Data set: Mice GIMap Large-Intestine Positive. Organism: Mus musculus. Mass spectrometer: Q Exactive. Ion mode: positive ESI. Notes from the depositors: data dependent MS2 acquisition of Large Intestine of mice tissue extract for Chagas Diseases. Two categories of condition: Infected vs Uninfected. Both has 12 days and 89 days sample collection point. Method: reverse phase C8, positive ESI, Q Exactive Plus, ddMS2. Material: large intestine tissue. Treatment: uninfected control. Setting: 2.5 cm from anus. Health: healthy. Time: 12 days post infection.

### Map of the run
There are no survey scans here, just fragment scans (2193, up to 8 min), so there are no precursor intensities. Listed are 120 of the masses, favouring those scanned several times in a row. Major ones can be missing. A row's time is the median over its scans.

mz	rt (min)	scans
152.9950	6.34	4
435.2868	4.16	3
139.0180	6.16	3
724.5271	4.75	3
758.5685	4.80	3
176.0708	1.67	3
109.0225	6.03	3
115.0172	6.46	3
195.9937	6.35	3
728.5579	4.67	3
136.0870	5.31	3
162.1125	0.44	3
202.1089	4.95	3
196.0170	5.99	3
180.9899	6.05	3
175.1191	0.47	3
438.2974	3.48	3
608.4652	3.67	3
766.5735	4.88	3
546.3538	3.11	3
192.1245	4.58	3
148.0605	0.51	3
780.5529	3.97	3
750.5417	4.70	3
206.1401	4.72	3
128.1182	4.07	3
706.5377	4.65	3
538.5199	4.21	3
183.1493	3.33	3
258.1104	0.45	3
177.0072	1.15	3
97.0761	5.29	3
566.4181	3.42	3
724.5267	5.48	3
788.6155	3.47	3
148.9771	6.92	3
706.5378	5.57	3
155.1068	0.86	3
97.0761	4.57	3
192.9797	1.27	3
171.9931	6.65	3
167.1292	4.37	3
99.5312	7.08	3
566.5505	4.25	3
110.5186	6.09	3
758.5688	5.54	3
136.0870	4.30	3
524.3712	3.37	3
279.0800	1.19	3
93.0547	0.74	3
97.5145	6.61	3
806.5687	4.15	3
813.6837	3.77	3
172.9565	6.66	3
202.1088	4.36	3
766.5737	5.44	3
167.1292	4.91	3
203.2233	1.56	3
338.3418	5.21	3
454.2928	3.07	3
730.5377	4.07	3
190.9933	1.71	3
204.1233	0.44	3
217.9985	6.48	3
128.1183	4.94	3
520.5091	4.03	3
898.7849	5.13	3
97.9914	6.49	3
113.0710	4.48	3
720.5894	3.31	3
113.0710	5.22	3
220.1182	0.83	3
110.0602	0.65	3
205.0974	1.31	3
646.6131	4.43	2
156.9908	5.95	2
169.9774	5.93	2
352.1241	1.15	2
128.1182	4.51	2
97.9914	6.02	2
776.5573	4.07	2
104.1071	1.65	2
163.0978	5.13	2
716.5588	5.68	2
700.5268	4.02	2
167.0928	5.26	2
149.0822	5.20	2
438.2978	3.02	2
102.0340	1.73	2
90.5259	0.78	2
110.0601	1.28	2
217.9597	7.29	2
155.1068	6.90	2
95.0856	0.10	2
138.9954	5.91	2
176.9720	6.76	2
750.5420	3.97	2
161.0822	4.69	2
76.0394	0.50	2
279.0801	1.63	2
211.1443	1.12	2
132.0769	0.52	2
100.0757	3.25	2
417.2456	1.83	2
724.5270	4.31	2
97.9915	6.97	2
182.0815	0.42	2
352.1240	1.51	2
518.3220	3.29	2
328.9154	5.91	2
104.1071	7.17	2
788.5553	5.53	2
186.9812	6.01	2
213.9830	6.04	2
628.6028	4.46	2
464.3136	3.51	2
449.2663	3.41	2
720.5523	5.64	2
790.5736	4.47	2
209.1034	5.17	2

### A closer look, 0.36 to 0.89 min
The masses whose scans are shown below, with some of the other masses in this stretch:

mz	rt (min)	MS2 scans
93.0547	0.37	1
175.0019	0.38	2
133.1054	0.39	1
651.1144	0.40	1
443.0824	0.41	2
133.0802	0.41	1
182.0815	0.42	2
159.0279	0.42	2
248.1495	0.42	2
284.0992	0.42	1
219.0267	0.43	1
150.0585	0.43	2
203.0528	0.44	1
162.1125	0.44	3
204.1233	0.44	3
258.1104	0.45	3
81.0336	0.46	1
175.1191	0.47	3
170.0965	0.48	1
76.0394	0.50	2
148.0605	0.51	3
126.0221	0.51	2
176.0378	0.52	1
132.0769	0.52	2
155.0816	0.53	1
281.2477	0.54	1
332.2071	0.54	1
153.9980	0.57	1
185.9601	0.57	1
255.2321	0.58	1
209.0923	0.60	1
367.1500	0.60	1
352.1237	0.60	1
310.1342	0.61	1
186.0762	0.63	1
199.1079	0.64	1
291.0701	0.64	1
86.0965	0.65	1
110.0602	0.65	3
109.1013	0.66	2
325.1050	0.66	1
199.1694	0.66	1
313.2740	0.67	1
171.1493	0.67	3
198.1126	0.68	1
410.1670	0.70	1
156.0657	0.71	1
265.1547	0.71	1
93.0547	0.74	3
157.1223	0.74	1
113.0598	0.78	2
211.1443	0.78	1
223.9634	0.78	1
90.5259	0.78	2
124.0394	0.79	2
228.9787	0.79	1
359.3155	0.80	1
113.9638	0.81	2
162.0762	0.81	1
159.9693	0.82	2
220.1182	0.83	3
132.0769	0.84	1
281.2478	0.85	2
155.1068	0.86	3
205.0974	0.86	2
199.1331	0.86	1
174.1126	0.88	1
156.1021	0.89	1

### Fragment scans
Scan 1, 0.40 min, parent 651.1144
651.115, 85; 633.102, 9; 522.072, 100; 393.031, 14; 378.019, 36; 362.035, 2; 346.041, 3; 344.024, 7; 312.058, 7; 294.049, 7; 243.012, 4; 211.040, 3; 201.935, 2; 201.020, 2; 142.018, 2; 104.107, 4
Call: Formula only (level 4): C21H25F3N2O18, [M+H]+.
Peaks:
- 633.102 = C21H24F3N2O17+ (loss of H2O)
- 651.115 = C21H26F3N2O18+ precursor

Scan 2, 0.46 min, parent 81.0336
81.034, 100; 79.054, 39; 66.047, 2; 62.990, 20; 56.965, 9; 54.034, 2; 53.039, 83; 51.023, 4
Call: Ion formula C5H5O+; adduct and structure open. (p = 0.97).
Peaks:
- 51.023 = C4H3+ (loss of CH2O)
- 53.039 = C4H5+ (loss of CO)
- 81.034 = C5H5O+ precursor

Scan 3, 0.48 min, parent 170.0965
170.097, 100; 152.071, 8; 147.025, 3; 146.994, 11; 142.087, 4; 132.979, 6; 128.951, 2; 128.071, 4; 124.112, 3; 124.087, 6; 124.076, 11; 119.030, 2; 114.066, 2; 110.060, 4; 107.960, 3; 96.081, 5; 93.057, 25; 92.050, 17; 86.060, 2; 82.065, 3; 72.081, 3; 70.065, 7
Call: Ion formula C12H12N+; adduct and structure open.

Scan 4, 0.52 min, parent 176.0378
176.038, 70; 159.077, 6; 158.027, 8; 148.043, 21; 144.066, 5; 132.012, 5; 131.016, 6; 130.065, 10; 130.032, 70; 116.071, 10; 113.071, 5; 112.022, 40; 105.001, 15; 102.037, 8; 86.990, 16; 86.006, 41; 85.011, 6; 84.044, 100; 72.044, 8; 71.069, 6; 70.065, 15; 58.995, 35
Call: Ion formula C6H10NO3S+; adduct and structure open. (p = 0.99). Likely class: Carboxylic acids and derivatives.
Peaks:
- 58.995 = C2H3S+
- 70.065 = C4H8N+
- 72.044 = C3H6NO+
- 84.044 = C4H6NO+ (loss of C2H4O2S)
- 85.011 = C4H5S+ (loss of C2H5NO3)
- 86.006 = C3H4NS+ (loss of C3H6O3)
- 86.990 = C3H3OS+ (loss of C3H7NO2)
- 102.037 = C4H8NS+ (loss of C2H2O3)
- 105.001 = C3H5O2S+ (loss of C3H5NO)
- 112.022 = C5H6NS+ (loss of CH2O2 + H2O)
- 116.071 = C5H10NO2+ (loss of COS)
- 130.032 = C5H8NOS+ (loss of CH2O2)
- 131.016 = C5H7O2S+ (loss of CH3NO)
- 132.012 = C4H6NO2S+ (loss of C2H4O)
- 144.066 = C6H10NO3+ (loss of S)
- 148.043 = C5H10NO2S+ (loss of CO)
- 158.027 = C6H8NO2S+ (loss of H2O)
- 176.038 = C6H10NO3S+ precursor
Possible structures (probability):
- 2-acetyl-1,3-thiazolidine-4-carboxylic acid, CC(=O)C1NC(C(=O)O)CS1 as [M+H]+ 13%
- Lactoylcysteine, CC(O)C(=O)NC(CS)C(=O)O as [M+H-H2O]+ 3%
- not listed 84%

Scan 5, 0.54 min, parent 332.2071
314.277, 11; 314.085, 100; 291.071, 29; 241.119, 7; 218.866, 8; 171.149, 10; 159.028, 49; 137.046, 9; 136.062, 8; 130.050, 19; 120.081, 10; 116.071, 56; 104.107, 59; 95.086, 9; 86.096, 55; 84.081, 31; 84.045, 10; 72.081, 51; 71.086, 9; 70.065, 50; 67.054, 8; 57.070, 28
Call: Likely formula C16H29NO6 ([M+H]+, ion C16H30NO6+). This scan alone may not settle the call. (p = 0.76).
Peaks:
- 57.070 = C4H9+
- 67.054 = C5H7+
- 70.065 = C4H8N+
- 71.086 = C5H11+
- 72.081 = C4H10N+
- 84.045 = C4H6NO+
- 84.081 = C5H10N+
- 86.096 = C5H12N+
- 95.086 = C7H11+
- 104.107 = C5H14NO+
- 116.071 = C5H10NO2+
- 120.081 = C8H10N+
- 130.050 = C5H8NO3+
Possible structures for C16H29NO6 [M+H]+ (probability):
- 3-hydroxyundecanoyl glutamic acid, CCCCCCCCC(O)CC(=O)NC(CCC(=O)O)C(=O)O (in silico) 12%
- not listed 88%

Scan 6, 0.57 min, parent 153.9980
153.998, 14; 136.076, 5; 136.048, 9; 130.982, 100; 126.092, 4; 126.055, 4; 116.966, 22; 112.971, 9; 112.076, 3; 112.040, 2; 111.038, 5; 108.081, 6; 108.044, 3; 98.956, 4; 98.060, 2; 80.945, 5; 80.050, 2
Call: Likely inorganic or metal-containing ion. (p = 0.80)

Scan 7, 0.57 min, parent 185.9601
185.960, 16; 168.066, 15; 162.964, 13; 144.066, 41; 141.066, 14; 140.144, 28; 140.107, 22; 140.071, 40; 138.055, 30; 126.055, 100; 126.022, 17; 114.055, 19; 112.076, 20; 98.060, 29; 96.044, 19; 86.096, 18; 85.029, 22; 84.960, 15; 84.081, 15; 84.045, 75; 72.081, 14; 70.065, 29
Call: Formula: undetermined. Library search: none.

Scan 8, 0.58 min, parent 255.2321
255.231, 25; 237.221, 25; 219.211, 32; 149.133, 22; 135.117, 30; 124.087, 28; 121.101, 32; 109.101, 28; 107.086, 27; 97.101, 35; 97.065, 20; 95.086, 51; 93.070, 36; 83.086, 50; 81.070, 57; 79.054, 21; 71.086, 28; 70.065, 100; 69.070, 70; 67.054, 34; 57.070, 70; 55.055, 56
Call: Mass differences fit H2O to 237.221, 2 H2O to 219.211. Low-mass fragments fit 109.101 C8H13+, 97.101 C7H13+, 97.065 C6H9O+, 95.086 C7H11+, 83.086 C6H11+, 81.070 C6H9+, 71.086 C5H11+, 69.070 C5H9+, 67.054 C5H7+, 57.070 C4H9+, 55.055 C4H7+. Formula: undetermined. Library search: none.

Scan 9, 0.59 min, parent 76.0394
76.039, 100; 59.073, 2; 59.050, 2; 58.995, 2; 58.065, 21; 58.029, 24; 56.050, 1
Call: Likely formula C2H5NO2 ([M+H]+, ion C2H6NO2+). (p = 0.99). Likely class: Carboxylic acids and derivatives.
Peaks:
- 58.029 = C2H4NO+ (loss of H2O)
- 76.039 = C2H6NO2+ precursor
Possible structures for C2H5NO2 [M+H]+ (probability):
- Glycine, NCC(=O)O 43%
- 2-hydroxyacetamide, NC(=O)CO 3%
- not listed 54%

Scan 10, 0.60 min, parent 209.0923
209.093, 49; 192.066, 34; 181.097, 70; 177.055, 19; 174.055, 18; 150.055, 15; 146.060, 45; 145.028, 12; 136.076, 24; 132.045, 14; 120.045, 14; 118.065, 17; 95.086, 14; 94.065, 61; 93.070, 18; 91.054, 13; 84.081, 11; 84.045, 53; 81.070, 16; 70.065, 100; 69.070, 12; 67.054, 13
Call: Likely Kynurenine, Nc1ccccc1C(=O)CC(N)C(=O)O (C10H12N2O3, [M+H]+). (p = 0.84).
Peaks:
- 67.054 = C5H7+
- 69.070 = C5H9+
- 70.065 = C4H8N+
- 81.070 = C6H9+
- 84.045 = C4H6NO+
- 84.081 = C5H10N+
- 91.054 = C7H7+
- 93.070 = C7H9+
- 94.065 = C6H8N+ (*c1ccccc1N)
- 95.086 = C7H11+
- 118.065 = C8H8N+ (loss of C2H5NO3)
- 120.045 = C7H6NO+ (*C(=O)c1ccccc1N)
- 132.045 = C8H6NO+ (loss of C2H7NO2)
- 136.076 = C8H10NO+ (*CC(=O)c1ccccc1N)
- 145.028 = C9H5O2+
- 146.060 = C9H8NO+ (loss of CH5NO2)
- 150.055 = C8H8NO2+ (loss of C2H5NO)
- 174.055 = C10H8NO2+ (loss of H2O + NH3)
- 181.097 = C9H13N2O2+ (loss of CO)
- 192.066 = C10H10NO3+ (loss of NH3)
- 209.093 = C10H13N2O3+ precursor
Possible structures for C10H12N2O3 [M+H]+ (probability):
- Kynurenine, Nc1ccccc1C(=O)CC(N)C(=O)O 84%
- not listed 16%

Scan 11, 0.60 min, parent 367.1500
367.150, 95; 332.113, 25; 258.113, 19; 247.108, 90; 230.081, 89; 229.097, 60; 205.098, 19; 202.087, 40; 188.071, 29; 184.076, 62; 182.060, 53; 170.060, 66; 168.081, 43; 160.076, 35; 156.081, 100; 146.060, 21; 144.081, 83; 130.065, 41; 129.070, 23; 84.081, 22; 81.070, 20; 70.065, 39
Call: Possibly a dimer of the ion at 184.076. Mass differences fit H2O + NH3 to 332.113, C6H10O5 to 205.098. Ranked ion formulas (unconfirmed): C17H23N2O7+, score 0.92. Top candidate: [M+H]+ of C17H22N2O7. Assuming C17H23N2O7+: peaks explained: 332.113 C17H18NO6+, 258.113 C15H16NO3+, 247.108 C13H15N2O3+, 230.081 C13H12NO3+, 229.097 C13H13N2O2+, 205.098 C11H13N2O2+, 202.087 C12H12NO2+, 188.071 C11H10NO2+, 184.076 C12H10NO+, 182.060 C12H8NO+, 170.060 C11H8NO+, 168.081 C12H10N+, 160.076 C10H10NO+, 156.081 C11H10N+, 146.060 C9H8NO+, 144.081 C10H10N+, 130.065 C9H8N+, 129.070 C10H9+, 84.081 C5H10N+, 81.070 C6H9+, 70.065 C4H8N+. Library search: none.

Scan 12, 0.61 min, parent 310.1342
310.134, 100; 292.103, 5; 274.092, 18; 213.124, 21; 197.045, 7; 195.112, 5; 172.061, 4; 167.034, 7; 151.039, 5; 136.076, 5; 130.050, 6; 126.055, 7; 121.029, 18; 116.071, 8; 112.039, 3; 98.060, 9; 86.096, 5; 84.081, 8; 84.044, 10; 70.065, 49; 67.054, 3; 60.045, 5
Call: Low-mass fragments fit 98.060 C5H8NO+, 86.096 C5H12N+, 84.081 C5H10N+, 84.044 C4H6NO+, 70.065 C4H8N+, 67.054 C5H7+, 60.045 C2H6NO+. Formula: undetermined. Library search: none.

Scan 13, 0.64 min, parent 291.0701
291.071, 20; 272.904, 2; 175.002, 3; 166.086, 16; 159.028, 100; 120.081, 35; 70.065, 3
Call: Likely Inosine, O=c1nc[nH]c2c1ncn2C1OC(CO)C(O)C1O (C10H12N4O5, [M+Na]+). (p = 0.84). Likely class: Purine nucleosides.
Peaks:
- 120.081 = C8H10N+
- 159.028 = C5H4N4NaO+
- 166.086 = C9H12NO2+
- 291.071 = C10H12N4NaO5+ precursor
Possible structures for C10H12N4O5 [M+Na]+ (probability):
- Inosine, O=c1nc[nH]c2c1ncn2C1OC(CO)C(O)C1O 84%
- not listed 16%

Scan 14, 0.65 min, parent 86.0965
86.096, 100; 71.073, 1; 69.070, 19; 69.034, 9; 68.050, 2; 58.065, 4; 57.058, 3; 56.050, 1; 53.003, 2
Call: Likely formula C5H11N ([M+H]+, ion C5H12N+). (p = 0.80).
Peaks:
- 58.065 = C3H8N+ (loss of C2H4)
- 69.070 = C5H9+ (loss of NH3)
- 86.096 = C5H12N+ precursor
Possible structures for C5H11N [M+H]+ (probability):
- pentan-2-imine, CCCC(C)=N 6%
- Piperidine, C1CCNCC1 6%
- not listed 88%

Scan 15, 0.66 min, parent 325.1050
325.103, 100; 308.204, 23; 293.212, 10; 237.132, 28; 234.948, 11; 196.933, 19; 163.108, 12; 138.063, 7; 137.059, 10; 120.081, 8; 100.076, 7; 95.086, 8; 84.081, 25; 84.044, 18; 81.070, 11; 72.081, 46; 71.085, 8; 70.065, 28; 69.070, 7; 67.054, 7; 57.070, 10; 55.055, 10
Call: Low-mass fragments fit 163.108 C6H15N2O3+, 120.081 C8H10N+, 100.076 C5H10NO+, 95.086 C7H11+, 84.081 C5H10N+, 84.044 C4H6NO+, 81.070 C6H9+, 72.081 C4H10N+, 71.085 C5H11+, 70.065 C4H8N+, 69.070 C5H9+, 67.054 C5H7+, 57.070 C4H9+, 55.055 C4H7+. Formula: undetermined. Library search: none.

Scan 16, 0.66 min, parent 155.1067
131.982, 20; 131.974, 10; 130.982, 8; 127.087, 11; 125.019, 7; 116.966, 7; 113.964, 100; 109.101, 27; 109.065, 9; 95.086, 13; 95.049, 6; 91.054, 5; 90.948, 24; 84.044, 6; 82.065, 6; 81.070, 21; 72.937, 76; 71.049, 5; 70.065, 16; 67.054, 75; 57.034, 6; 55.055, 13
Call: Mass differences fit CH2O2 to 109.101, C2H4O2 to 95.086. Low-mass fragments fit 127.087 C6H11N2O+, 109.101 C8H13+, 109.065 C7H9O+, 95.086 C7H11+, 95.049 C6H7O+, 84.044 C4H6NO+, 82.065 C5H8N+, 81.070 C6H9+, 71.049 C4H7O+, 67.054 C5H7+, 57.034 C3H5O+, 55.055 C4H7+. Formula: undetermined. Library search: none.

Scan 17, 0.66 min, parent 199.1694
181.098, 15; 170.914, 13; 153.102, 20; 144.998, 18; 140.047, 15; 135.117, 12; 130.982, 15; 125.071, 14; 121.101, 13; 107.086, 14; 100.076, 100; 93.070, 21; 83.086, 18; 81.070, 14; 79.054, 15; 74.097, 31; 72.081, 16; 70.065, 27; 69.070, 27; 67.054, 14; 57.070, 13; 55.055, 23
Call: Low-mass fragments fit 83.086 C6H11+, 81.070 C6H9+, 69.070 C5H9+, 67.054 C5H7+, 57.070 C4H9+, 55.055 C4H7+. Formula: undetermined. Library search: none.

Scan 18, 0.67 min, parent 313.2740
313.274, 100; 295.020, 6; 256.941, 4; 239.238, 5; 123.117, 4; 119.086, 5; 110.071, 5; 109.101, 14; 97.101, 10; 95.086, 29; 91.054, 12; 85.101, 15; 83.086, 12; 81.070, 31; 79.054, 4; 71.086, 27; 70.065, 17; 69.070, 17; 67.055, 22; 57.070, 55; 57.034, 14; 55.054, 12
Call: Low-mass fragments fit 123.117 C9H15+, 110.071 C5H8N3+, 109.101 C8H13+, 97.101 C7H13+, 95.086 C7H11+, 91.054 C7H7+, 85.101 C6H13+, 83.086 C6H11+, 81.070 C6H9+, 79.054 C6H7+, 71.086 C5H11+, 70.065 C4H8N+, 69.070 C5H9+, 67.055 C5H7+, 57.070 C4H9+, 57.034 C3H5O+, 55.054 C4H7+. Formula: undetermined. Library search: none.

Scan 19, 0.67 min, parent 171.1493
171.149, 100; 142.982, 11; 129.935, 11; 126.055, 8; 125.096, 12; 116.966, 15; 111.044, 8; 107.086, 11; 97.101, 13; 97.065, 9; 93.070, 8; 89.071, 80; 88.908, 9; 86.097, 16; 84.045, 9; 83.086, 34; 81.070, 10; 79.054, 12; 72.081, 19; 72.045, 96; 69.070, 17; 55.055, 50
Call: Likely formula C9H18N2O ([M+H]+, ion C9H19N2O+). (p = 0.83).
Peaks:
- 55.055 = C4H7+
- 69.070 = C5H9+
- 72.045 = C3H6NO+ (loss of C6H13N)
- 72.081 = C4H10N+ (loss of C5H9NO)
- 79.054 = C6H7+
- 81.070 = C6H9+ (loss of C3H10N2O)
- 83.086 = C6H11+ (loss of C3H8N2O)
- 84.045 = C4H6NO+ (loss of C5H13N)
- 86.097 = C5H12N+ (loss of C4H7NO)
- 89.071 = C3H9N2O+ (loss of C6H10)
- 93.070 = C7H9+
- 97.065 = C6H9O+ (loss of C3H10N2)
- 97.101 = C7H13+ (loss of C2H6N2O)
- 107.086 = C8H11+
- 125.096 = C8H13O+ (loss of CH6N2)
- 171.149 = C9H19N2O+ precursor
Possible structures for C9H18N2O [M+H]+ (probability):
- 3-Cyclohexyl-1,1-dimethylurea, CN(C)C(=O)NC1CCCCC1 31%
- [(E)-hex-2-enyl] N,N-dimethylcarbamimidate, CCCC=CCOC(=N)N(C)C 5%
- not listed 64%

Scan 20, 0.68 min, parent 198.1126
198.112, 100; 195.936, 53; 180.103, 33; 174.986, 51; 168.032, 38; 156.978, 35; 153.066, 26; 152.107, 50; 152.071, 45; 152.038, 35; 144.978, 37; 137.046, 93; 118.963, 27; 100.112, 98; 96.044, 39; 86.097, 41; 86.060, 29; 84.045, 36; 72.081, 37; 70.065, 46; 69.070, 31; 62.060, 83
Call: Best ion formula, uncertain: C10H16NO3+. (p = 0.56).
Peaks:
- 62.060 = C2H8NO+
- 69.070 = C5H9+
- 70.065 = C4H8N+
- 72.081 = C4H10N+
- 84.045 = C4H6NO+
- 86.060 = C4H8NO+
- 86.097 = C5H12N+
- 96.044 = C5H6NO+
- 100.112 = C6H14N+ (loss of C4H2O3)
- 152.071 = C8H10NO2+ (loss of C2H6O)
- 152.107 = C9H14NO+ (loss of CH2O2)
- 180.103 = C10H14NO2+ (loss of H2O)
- 198.112 = C10H16NO3+ precursor

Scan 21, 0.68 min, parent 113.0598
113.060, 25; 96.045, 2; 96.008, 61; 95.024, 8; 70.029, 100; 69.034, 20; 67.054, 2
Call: Likely formula C6H8O2 ([M+H]+, ion C6H9O2+).

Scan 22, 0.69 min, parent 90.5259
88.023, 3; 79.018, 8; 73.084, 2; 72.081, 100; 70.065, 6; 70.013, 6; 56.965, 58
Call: Formula: undetermined. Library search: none.

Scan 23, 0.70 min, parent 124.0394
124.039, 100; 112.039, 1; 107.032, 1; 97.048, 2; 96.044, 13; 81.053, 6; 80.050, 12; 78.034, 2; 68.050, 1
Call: Tentatively nicotinic acid, O=C(O)c1cccnc1 or a related isomer (C6H5NO2, [M+H]+). (p = 0.68). Likely class: Pyridines and derivatives.
Peaks:
- 68.050 = C4H6N+ (loss of C2O2)
- 78.034 = C5H4N+ (loss of CH2O2)
- 80.050 = C5H6N+ (loss of CO2)
- 96.044 = C5H6NO+ (loss of CO)
- 124.039 = C6H6NO2+ precursor
Possible structures for C6H5NO2 [M+H]+ (probability):
- nicotinic acid, O=C(O)c1cccnc1 44%
- not listed 56%

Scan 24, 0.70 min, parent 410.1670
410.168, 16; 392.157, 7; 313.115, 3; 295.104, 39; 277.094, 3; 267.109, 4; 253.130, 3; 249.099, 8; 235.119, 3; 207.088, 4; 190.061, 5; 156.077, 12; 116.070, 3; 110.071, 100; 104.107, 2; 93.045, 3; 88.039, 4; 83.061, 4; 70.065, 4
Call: Likely formula C17H23N5O7 ([M+H]+, ion C17H24N5O7+). (p = 1.00). Likely class: Polypeptides.
Peaks:
- 110.071 = C5H8N3+
- 156.077 = C6H10N3O2+
- 190.061 = C9H8N3O2+
- 249.099 = C11H13N4O3+
- 267.109 = C11H15N4O4+
- 295.104 = C12H15N4O5+
- 392.157 = C17H22N5O6+ (loss of H2O)
- 410.168 = C17H24N5O7+ precursor
Possible structures for C17H23N5O7 [M+H]+ (probability):
- CC(=O)NC(CC(=O)O)C(=O)NC(Cc1cnc[nH]1)C(=O)N1CCCC1C(=O)O (in silico) 22%
- not listed 78%

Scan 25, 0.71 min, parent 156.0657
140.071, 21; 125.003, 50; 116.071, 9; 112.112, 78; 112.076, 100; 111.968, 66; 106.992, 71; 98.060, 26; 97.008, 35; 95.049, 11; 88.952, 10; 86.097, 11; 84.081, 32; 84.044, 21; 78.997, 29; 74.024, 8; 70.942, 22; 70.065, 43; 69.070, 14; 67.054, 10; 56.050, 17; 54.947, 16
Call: Best ion formula, uncertain: C7H10NO3+. Another ion of the same compound would help confirm this. Some main peaks are unassigned, so the spectrum may be mixed.

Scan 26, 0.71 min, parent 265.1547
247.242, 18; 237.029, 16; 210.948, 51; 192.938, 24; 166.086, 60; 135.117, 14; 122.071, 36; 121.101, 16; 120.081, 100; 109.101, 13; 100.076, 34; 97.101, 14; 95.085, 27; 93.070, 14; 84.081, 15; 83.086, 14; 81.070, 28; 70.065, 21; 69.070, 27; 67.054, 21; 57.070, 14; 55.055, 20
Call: Best ion formula, uncertain: C14H21N2O3+. (p = 0.54).
Peaks:
- 55.055 = C4H7+
- 57.070 = C4H9+
- 67.054 = C5H7+
- 69.070 = C5H9+
- 70.065 = C4H8N+
- 81.070 = C6H9+
- 83.086 = C6H11+
- 84.081 = C5H10N+
- 93.070 = C7H9+
- 95.085 = C7H11+
- 97.101 = C7H13+
- 100.076 = C5H10NO+
- 109.101 = C8H13+
- 120.081 = C8H10N+
- 121.101 = C9H13+
- 135.117 = C10H15+
- 166.086 = C9H12NO2+ (loss of C5H9NO)
Possible structures for C14H20N2O3 [M+H]+ (probability):
- 2-(5-aminopentanoylamino)-3-phenylpropanoic acid, NCCCCC(=O)NC(Cc1ccccc1)C(=O)O 11%
- not listed 89%

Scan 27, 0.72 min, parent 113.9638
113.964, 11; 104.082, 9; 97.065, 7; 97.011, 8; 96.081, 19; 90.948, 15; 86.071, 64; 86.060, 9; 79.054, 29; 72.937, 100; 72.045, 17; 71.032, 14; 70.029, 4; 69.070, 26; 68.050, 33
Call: Reads as iron adduct ion (FeC2H4NO+). (p = 0.97)

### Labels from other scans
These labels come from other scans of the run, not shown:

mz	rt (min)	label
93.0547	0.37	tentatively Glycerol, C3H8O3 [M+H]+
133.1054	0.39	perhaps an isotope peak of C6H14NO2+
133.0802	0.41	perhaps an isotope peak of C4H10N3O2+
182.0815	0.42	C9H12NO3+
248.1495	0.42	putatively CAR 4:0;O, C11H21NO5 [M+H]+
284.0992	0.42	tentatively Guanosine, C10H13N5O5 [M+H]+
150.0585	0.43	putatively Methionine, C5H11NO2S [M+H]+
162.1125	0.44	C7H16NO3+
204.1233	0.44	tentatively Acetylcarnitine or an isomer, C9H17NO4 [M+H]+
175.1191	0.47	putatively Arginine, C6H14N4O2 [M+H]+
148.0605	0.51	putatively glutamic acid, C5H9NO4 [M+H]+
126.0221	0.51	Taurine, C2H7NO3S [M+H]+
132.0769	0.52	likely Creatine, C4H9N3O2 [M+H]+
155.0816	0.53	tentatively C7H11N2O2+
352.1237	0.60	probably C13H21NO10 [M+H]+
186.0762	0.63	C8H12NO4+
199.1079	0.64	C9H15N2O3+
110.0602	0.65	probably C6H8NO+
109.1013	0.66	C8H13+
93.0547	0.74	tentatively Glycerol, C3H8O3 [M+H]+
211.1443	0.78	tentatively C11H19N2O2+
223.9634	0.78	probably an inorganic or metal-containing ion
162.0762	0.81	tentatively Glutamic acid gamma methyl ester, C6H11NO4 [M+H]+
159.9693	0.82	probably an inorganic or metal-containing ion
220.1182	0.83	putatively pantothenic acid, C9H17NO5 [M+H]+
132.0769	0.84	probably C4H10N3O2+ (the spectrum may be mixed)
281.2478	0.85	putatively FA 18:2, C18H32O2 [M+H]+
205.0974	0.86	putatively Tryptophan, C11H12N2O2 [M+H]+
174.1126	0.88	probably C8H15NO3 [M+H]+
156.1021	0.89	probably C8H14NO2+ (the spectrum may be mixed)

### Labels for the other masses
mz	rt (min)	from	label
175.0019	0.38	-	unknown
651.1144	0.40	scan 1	probably C21H25F3N2O18 [M+H]+
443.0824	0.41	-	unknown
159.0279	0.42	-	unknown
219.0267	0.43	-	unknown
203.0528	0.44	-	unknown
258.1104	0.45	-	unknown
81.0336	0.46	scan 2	C5H5O+
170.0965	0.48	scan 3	probably C12H12N+
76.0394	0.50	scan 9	probably C2H5NO2 [M+H]+
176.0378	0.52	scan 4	C6H10NO3S+
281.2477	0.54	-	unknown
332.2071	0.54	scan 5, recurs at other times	probably C16H29NO6 [M+H]+ (perhaps background, or a peak's tail)
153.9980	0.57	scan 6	probably an inorganic or metal-containing ion
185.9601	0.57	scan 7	unknown
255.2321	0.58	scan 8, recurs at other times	unknown (perhaps background, or a peak's tail)
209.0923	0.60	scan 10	likely Kynurenine, C10H12N2O3 [M+H]+
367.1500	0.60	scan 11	unknown
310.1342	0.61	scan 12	unknown
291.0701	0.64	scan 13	likely Inosine, C10H12N4O5 [M+Na]+
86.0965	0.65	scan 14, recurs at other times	probably C5H11N [M+H]+ (perhaps background, or a peak's tail)
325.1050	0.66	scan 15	unknown
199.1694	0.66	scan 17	unknown
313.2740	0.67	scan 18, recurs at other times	unknown (perhaps background, or a peak's tail)
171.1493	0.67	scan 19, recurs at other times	probably C9H18N2O [M+H]+ (perhaps background, or a peak's tail)
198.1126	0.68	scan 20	tentatively C10H16NO3+
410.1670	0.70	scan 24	probably C17H23N5O7 [M+H]+
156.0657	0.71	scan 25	tentatively C7H10NO3+ (the spectrum may be mixed)
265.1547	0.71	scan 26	tentatively C14H21N2O3+
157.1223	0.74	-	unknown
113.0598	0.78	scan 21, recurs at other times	probably C6H8O2 [M+H]+ (perhaps background, or a peak's tail)
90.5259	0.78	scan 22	unknown
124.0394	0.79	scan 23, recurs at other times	tentatively nicotinic acid or an isomer, C6H5NO2 [M+H]+ (perhaps background, or a peak's tail)
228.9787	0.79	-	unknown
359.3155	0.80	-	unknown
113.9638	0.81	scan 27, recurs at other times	probably an iron adduct ion (perhaps background, or a peak's tail)
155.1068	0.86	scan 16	unknown
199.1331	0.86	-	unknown